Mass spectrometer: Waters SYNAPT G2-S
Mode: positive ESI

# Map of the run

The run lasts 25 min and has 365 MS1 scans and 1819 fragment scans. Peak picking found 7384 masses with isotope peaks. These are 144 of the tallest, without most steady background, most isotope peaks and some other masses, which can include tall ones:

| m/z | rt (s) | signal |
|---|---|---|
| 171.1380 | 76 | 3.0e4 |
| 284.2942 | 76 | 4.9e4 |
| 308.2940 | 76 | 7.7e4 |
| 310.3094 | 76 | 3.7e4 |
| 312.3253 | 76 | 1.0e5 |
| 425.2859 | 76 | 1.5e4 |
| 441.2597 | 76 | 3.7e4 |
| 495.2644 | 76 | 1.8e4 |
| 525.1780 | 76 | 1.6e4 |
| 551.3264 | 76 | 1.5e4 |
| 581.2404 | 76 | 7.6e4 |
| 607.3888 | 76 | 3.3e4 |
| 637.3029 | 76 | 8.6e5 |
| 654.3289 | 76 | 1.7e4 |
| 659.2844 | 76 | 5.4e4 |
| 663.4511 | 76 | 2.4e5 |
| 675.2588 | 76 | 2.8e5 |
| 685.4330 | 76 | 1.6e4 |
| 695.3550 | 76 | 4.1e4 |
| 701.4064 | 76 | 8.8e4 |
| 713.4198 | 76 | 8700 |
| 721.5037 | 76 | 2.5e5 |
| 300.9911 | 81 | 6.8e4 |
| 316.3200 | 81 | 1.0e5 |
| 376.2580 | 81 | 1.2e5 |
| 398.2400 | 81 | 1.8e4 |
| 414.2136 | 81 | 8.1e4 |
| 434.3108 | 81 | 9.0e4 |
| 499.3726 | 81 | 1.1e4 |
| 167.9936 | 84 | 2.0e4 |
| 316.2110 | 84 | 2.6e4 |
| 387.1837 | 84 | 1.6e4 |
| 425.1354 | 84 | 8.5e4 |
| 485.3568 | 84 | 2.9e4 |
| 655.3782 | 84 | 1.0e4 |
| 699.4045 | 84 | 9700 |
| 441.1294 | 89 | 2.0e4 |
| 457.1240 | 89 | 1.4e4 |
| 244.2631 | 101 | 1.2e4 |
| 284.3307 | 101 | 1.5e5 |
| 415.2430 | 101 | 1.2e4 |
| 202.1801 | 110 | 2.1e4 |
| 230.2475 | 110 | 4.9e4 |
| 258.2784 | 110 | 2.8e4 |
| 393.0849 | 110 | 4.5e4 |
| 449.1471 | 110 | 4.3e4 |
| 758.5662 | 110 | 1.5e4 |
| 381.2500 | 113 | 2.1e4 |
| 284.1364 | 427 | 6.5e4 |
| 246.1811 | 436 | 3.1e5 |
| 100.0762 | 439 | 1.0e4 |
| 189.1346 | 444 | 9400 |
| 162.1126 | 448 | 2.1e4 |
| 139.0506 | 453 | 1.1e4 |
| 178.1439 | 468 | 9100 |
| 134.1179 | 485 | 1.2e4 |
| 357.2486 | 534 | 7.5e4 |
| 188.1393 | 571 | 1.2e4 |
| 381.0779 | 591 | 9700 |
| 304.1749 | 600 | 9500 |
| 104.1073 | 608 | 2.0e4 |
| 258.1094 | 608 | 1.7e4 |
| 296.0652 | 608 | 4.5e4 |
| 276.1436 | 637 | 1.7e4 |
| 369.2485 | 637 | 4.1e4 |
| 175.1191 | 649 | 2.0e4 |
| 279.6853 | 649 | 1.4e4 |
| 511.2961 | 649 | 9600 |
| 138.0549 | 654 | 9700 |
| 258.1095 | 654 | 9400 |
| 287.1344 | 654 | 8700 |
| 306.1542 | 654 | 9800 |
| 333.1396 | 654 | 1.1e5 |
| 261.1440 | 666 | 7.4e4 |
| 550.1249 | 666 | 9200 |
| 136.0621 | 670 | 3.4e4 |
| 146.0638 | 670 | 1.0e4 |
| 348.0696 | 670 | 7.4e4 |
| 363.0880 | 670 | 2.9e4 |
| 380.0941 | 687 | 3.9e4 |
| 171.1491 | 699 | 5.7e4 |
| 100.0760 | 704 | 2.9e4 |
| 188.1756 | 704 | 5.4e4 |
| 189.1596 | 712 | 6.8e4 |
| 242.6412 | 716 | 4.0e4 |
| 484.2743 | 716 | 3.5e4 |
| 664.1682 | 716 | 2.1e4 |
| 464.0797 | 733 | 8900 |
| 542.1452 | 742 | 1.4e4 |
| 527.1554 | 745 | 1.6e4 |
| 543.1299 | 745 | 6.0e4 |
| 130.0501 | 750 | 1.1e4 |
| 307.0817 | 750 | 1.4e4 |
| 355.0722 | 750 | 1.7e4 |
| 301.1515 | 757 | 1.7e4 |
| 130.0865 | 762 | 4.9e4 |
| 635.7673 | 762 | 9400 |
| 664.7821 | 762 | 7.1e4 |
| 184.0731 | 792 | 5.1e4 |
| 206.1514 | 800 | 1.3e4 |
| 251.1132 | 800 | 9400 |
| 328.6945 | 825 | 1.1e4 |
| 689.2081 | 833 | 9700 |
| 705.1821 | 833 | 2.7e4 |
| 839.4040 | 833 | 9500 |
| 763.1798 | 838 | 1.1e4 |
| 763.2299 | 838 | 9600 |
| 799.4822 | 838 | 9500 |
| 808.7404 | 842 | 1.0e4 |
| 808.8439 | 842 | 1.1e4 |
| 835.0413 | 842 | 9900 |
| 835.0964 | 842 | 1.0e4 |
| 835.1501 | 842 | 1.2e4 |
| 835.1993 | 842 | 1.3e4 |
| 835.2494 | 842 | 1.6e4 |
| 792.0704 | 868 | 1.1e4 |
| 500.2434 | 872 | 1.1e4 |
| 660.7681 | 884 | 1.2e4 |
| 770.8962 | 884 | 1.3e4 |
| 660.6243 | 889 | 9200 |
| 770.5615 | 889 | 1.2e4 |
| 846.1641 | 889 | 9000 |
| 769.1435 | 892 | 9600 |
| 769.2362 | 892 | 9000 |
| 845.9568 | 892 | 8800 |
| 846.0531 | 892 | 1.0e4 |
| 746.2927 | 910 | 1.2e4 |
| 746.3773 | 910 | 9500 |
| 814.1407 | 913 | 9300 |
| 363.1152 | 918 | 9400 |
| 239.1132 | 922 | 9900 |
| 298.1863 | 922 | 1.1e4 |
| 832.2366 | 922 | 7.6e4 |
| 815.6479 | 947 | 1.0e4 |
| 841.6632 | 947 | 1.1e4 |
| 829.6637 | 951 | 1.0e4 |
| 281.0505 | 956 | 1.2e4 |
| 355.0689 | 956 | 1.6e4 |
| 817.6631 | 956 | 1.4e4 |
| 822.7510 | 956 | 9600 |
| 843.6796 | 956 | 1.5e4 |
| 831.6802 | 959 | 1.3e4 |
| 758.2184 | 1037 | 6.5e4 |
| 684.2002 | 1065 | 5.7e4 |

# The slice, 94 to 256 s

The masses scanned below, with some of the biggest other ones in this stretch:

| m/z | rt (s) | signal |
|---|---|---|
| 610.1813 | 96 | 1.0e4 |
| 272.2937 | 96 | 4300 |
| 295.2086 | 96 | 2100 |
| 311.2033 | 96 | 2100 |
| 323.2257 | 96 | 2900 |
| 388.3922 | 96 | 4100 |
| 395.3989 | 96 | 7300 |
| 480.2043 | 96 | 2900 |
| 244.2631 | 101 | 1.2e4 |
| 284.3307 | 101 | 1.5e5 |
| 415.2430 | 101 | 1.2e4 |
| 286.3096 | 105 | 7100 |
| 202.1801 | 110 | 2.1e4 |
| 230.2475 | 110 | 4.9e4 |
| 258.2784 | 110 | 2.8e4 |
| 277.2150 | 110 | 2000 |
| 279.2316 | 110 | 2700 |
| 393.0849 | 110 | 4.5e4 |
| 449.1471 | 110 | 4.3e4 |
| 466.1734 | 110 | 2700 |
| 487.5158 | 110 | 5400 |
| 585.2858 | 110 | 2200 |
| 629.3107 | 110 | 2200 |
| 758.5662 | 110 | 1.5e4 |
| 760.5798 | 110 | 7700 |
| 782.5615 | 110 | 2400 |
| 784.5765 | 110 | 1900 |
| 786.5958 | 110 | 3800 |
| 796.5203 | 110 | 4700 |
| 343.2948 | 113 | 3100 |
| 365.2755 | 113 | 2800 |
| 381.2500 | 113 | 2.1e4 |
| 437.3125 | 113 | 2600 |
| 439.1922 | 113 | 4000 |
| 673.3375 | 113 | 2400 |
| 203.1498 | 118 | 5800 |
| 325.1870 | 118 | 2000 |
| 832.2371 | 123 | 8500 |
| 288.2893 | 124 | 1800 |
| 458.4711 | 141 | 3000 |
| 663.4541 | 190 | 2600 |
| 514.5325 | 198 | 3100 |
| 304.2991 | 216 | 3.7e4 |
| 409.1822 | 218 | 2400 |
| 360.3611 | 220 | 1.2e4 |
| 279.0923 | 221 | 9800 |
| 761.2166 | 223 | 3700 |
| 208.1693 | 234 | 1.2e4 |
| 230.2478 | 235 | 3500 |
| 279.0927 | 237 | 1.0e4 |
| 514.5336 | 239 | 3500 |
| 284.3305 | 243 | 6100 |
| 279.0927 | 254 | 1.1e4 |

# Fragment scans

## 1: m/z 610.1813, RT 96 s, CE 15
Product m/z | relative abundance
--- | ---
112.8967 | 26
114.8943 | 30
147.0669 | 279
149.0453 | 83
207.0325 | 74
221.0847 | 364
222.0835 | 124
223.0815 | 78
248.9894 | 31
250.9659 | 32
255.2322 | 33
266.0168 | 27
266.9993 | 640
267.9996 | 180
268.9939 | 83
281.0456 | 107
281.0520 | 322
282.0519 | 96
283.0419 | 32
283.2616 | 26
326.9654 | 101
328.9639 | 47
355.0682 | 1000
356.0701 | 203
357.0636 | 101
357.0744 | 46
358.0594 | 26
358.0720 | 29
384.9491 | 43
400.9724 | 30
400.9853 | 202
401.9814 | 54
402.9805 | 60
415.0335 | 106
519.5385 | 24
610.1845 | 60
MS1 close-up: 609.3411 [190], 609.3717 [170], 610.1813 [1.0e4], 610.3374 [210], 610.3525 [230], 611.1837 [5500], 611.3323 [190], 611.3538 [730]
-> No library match. Formula: undetermined. Low-mass fragments fit 149.0453 C6H5N4O+, 147.0669 C7H7N4+.

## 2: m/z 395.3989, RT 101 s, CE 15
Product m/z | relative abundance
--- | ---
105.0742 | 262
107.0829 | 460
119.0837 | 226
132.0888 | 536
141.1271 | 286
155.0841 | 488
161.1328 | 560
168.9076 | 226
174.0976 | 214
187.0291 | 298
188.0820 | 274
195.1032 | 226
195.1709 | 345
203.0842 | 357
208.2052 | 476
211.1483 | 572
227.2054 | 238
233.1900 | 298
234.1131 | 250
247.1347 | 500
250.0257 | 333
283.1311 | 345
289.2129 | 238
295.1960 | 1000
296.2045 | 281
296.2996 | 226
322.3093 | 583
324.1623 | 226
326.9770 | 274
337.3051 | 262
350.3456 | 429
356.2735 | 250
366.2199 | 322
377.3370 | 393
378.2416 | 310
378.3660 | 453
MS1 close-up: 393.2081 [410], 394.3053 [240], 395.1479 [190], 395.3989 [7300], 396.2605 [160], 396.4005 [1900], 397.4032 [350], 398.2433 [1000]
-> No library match. Formula: undetermined. Low-mass fragments fit 161.1328 C12H17+, 141.1271 C9H17O+.

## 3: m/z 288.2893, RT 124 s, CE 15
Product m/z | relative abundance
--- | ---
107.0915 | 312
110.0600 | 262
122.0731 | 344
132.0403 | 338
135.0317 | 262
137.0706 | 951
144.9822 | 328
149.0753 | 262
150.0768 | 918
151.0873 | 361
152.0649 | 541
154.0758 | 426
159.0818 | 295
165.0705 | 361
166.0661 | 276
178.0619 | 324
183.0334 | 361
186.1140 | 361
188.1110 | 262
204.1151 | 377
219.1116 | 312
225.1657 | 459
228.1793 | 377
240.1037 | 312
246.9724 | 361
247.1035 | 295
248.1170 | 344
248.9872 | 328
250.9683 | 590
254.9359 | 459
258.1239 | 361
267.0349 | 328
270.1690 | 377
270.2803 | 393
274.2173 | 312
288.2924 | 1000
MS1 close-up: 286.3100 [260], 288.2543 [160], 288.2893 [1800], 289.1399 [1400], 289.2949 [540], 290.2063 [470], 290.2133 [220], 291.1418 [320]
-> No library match. Formula: undetermined. Neutral losses: H2O to 270.2803.

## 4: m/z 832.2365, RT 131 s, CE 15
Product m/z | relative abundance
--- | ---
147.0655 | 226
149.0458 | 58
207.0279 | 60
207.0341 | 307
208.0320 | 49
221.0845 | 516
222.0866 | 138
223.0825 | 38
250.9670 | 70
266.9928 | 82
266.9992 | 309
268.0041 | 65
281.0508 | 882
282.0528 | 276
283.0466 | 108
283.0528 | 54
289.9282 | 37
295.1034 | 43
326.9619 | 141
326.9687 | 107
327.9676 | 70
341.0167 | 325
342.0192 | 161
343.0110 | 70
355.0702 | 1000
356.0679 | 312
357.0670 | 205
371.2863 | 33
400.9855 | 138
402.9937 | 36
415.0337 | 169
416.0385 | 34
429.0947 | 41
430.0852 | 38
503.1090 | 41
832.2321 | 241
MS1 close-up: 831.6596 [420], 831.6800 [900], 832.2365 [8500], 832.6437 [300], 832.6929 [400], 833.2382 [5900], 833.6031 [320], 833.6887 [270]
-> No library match. Formula: undetermined. Low-mass fragments fit 149.0458 C6H5N4O+, 147.0655 C6H11O4+.

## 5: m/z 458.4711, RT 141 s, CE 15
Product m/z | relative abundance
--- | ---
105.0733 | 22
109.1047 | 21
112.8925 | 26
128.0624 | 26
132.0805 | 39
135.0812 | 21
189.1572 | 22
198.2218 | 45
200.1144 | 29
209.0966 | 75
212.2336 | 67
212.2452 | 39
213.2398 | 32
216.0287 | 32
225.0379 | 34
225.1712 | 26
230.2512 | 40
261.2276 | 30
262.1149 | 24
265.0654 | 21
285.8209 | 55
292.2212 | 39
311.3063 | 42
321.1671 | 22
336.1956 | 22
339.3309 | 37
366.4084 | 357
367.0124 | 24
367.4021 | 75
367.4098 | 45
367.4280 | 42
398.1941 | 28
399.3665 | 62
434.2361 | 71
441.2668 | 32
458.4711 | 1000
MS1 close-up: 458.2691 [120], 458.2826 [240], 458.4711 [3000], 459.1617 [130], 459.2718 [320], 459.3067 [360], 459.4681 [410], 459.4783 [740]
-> Ion C32H60N+, likely [M]+ of C32H60N; structure open.

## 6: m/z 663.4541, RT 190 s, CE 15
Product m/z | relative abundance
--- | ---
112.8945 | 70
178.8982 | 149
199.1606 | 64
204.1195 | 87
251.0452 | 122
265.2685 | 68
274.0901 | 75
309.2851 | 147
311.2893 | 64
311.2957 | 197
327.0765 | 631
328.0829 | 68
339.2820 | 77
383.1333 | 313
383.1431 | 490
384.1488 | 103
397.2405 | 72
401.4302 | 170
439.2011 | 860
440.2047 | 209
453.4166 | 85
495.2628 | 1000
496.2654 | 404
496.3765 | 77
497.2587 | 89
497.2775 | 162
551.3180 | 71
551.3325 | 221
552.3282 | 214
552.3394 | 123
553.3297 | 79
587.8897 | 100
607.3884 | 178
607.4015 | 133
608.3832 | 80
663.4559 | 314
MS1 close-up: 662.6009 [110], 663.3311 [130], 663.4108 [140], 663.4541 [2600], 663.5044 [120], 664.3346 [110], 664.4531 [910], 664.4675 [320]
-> Ion formula C42H64O4P+; adduct and structure open.

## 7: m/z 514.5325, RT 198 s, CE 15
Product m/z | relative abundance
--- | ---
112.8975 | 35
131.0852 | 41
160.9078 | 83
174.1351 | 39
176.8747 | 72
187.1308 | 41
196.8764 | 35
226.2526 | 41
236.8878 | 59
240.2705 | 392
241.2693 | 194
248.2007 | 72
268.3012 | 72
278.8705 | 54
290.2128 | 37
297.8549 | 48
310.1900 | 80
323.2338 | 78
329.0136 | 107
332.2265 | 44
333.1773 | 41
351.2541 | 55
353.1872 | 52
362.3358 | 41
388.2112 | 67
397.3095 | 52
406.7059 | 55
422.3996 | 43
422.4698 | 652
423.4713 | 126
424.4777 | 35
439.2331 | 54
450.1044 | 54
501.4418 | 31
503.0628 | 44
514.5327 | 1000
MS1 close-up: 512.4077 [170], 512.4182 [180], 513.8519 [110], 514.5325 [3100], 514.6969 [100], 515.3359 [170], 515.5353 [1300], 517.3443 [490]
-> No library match. Formula: undetermined. Low-mass fragments fit 174.1351 C6H16N5O+, 131.0852 C10H11+.

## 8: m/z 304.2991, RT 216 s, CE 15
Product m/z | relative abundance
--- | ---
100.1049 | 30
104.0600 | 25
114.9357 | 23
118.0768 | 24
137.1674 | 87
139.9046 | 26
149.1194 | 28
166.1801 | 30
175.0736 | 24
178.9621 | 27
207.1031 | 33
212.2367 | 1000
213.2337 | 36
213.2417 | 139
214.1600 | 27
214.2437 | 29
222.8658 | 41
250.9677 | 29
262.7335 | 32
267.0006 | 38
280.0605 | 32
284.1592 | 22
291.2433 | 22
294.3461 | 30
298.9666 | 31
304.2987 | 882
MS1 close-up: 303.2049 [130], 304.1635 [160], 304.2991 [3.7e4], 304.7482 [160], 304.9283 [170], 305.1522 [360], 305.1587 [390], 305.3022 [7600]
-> [M]+ of C21H38N; a weak lead is Benzododecinium, CCCCCCCCCCCC[N+](C)(C)Cc1ccccc1 or something close to it. Confidence 0.56. Likely class: Benzene and substituted derivatives.
Peak assignments:
304.2987 = precursor
212.2367 = C14H30N+ (C7H8 lost)

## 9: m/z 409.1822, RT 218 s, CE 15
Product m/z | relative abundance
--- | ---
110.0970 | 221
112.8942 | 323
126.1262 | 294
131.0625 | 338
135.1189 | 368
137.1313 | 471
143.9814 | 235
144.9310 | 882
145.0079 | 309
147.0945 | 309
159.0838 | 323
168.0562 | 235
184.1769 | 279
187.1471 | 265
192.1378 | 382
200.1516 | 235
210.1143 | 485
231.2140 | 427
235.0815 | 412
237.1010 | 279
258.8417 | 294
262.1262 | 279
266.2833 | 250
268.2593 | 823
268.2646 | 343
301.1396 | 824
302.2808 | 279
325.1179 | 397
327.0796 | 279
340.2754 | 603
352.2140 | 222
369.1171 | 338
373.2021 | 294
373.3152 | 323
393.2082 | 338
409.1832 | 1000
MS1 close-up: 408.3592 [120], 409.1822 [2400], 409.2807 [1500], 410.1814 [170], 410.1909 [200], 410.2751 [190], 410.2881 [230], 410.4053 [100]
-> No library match. Formula: undetermined. The spectrum may be mixed.

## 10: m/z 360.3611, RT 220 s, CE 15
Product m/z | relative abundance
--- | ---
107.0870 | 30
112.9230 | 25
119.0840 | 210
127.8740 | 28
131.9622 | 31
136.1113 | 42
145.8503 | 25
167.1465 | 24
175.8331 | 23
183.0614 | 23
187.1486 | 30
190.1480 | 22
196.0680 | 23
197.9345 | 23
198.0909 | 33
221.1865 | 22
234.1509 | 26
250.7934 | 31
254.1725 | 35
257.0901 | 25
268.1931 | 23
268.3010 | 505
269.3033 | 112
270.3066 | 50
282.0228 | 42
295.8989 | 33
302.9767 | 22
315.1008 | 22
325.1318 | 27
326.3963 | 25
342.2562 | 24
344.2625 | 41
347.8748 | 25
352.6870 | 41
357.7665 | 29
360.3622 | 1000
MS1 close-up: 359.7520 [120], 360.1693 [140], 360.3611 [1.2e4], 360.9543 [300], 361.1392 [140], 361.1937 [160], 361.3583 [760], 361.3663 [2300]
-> Best ion formula, uncertain: C25H46N+.

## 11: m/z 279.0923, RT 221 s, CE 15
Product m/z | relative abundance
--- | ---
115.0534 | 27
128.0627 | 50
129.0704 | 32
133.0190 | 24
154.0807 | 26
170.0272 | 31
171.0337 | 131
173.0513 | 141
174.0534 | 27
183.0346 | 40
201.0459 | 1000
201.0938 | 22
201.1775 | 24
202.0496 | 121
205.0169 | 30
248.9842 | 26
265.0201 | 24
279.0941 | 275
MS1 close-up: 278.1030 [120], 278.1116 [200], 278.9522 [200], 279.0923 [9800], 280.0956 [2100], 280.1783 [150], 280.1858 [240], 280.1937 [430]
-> Tentatively Triphenylphosphine oxide, O=P(c1ccccc1)(c1ccccc1)c1ccccc1 (C18H15OP, [M+H]+). Confidence 0.54. Likely class: Benzene and substituted derivatives. This scan alone may not settle the call.
Ranked candidates for C18H15OP [M+H]+:
Triphenylphosphine oxide, O=P(c1ccccc1)(c1ccccc1)c1ccccc1 (0.54)
none of these (0.46)
Peak assignments:
279.0941 = precursor
201.0459 = C12H10OP+ (C6H6 lost)

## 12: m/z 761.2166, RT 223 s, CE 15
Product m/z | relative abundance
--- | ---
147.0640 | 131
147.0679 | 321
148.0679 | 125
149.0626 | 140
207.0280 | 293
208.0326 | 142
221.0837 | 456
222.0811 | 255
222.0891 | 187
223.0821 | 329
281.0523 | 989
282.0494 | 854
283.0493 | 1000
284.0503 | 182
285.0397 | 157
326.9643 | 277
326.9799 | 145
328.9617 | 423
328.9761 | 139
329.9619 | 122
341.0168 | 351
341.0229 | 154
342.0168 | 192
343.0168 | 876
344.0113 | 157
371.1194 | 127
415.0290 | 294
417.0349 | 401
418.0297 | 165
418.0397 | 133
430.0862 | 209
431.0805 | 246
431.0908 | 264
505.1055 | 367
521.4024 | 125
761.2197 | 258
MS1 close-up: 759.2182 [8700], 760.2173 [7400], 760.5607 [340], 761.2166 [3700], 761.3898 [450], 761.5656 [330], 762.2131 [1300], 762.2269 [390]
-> Likely siloxane background ion. This scan alone may not settle the call. Confidence 0.93.

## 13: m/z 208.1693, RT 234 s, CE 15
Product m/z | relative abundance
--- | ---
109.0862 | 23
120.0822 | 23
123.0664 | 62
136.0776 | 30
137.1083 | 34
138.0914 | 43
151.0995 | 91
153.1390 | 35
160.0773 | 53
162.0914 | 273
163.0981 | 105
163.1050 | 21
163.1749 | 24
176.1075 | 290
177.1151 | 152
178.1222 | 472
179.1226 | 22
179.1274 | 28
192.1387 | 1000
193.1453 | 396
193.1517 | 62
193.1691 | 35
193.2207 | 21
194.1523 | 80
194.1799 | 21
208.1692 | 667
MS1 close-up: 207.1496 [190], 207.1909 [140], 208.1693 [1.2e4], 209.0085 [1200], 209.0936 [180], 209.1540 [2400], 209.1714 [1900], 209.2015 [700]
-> Best ion formula, uncertain: C13H22NO+. Confidence 0.57.
Ranked candidates for C13H21NO [M+H]+:
CC(C)(C)c1ccc(O)c(C(C)(C)C)n1 (in silico) (0.13)
none of these (0.87)
Peak assignments:
208.1692 = precursor
193.1453 = C12H19NO+•
192.1387 = C12H18NO+ (CH4 lost)
178.1222 = C11H16NO+ (C2H6 lost)
138.0914 = C8H12NO+ (C5H10 lost)

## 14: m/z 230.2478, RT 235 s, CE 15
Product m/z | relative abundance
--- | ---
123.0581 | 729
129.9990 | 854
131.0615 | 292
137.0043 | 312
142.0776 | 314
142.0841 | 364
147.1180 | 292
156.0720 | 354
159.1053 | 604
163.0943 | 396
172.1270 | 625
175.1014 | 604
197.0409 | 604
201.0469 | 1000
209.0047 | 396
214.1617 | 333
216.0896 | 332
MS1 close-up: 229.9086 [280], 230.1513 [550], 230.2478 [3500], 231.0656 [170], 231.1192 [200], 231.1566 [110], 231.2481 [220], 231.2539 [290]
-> Best ion formula, uncertain: C14H32NO+. This scan alone may not settle the call. Much of the strong signal is not assigned to this ion.

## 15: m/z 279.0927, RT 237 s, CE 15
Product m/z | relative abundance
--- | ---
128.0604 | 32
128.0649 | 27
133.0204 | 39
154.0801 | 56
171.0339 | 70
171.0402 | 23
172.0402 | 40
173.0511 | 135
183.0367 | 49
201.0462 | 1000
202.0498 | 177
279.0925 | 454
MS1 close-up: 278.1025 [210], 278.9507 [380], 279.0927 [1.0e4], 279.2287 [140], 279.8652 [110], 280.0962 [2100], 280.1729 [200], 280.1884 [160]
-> Tentatively Triphenylphosphine oxide, O=P(c1ccccc1)(c1ccccc1)c1ccccc1 (C18H15OP, [M+H]+). Confidence 0.54. Likely class: Benzene and substituted derivatives. This scan alone may not settle the call.
Ranked candidates for C18H15OP [M+H]+:
Triphenylphosphine oxide, O=P(c1ccccc1)(c1ccccc1)c1ccccc1 (0.54)
none of these (0.46)
Peak assignments:
279.0925 = precursor
201.0462 = C12H10OP+ (C6H6 lost)

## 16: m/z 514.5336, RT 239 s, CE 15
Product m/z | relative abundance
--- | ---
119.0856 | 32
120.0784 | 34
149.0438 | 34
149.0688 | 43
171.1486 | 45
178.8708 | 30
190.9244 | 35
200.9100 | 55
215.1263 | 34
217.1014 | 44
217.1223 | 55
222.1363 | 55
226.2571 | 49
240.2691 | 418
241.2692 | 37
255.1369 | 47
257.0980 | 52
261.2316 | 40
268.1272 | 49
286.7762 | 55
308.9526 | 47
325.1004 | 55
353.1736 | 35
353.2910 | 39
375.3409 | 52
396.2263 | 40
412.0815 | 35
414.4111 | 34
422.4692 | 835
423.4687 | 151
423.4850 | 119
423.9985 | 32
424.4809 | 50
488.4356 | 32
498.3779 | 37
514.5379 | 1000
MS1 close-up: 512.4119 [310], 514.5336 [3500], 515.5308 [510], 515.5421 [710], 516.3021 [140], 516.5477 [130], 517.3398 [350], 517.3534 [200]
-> Best ion formula, uncertain: C36H68N+.

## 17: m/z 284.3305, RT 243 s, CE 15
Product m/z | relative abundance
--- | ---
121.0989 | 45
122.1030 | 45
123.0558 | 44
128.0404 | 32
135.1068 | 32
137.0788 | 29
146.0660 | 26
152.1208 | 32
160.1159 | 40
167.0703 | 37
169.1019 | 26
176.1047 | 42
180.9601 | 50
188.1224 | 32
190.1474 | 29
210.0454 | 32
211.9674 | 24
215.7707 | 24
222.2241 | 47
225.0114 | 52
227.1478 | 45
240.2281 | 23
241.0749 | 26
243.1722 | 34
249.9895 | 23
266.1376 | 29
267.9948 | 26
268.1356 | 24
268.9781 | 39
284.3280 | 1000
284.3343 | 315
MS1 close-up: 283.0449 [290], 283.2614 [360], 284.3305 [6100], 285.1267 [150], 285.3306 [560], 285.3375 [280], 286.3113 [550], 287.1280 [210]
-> Best ion formula, uncertain: C19H42N+.

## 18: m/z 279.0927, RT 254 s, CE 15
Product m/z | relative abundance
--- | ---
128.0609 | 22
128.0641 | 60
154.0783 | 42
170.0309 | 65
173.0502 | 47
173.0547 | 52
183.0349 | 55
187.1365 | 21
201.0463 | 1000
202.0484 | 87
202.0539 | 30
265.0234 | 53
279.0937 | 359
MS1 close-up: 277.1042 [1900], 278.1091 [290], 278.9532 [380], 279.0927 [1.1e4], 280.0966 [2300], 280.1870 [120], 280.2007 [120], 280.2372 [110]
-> Ion C18H16OP+, likely [M+H]+ of C18H15OP; structure open. Confidence 0.95. Likely class: Benzene and substituted derivatives.
Peak assignments:
279.0937 = precursor
201.0463 = C12H10OP+ (C6H6 lost)

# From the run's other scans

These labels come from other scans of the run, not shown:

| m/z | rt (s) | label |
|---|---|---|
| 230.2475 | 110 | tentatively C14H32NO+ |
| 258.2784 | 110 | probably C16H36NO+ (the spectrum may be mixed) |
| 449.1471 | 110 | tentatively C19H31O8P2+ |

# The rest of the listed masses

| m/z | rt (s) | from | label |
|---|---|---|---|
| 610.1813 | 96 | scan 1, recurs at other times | no label (perhaps background, or a peak's tail) |
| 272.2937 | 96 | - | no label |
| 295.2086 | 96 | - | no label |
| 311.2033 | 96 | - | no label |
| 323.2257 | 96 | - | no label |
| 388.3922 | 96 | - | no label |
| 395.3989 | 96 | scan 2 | no label |
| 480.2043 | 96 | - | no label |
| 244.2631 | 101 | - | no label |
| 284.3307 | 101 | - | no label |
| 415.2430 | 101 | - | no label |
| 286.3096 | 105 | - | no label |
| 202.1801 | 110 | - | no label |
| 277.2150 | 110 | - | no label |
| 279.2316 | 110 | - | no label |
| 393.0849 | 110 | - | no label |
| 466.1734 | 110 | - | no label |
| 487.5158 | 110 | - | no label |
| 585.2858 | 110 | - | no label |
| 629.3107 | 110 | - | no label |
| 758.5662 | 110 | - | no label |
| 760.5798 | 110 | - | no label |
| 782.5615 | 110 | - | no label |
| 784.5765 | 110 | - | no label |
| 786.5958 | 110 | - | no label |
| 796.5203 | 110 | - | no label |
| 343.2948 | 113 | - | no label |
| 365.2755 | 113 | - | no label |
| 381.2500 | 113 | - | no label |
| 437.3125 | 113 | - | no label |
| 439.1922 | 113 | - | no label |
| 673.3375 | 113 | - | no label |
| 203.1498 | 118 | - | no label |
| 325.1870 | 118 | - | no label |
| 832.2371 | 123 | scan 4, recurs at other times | no label (perhaps background, or a peak's tail) |
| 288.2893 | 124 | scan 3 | no label |
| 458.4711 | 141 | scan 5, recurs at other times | probably C32H60N [M]+ (perhaps background, or a peak's tail) |
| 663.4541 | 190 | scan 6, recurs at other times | probably C42H64O4P+ (perhaps background, or a peak's tail) |
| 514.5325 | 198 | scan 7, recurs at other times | no label (perhaps background, or a peak's tail) |
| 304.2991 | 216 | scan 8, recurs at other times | tentatively Benzododecinium or an isomer, C21H38N [M]+, usually a lab contaminant (perhaps background, or a peak's tail) |
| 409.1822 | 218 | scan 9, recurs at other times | no label (perhaps background, or a peak's tail) |
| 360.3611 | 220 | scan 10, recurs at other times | tentatively C25H46N+ (perhaps background, or a peak's tail) |
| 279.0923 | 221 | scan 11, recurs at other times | tentatively Triphenylphosphine oxide, C18H15OP [M+H]+, usually a lab contaminant (perhaps background, or a peak's tail) |
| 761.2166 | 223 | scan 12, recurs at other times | probably a siloxane background ion (perhaps background, or a peak's tail) |
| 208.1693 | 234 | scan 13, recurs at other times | tentatively C13H22NO+ (perhaps background, or a peak's tail) |
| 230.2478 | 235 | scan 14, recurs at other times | tentatively C14H32NO+ (the spectrum may be mixed) (perhaps background, or a peak's tail) |
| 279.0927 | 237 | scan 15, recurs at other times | tentatively Triphenylphosphine oxide, C18H15OP [M+H]+, usually a lab contaminant (perhaps background, or a peak's tail) |
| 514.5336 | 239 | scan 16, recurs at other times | tentatively C36H68N+ (perhaps background, or a peak's tail) |
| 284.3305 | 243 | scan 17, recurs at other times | tentatively C19H42N+ (perhaps background, or a peak's tail) |
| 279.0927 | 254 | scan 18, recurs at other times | probably C18H15OP [M+H]+ (perhaps background, or a peak's tail) |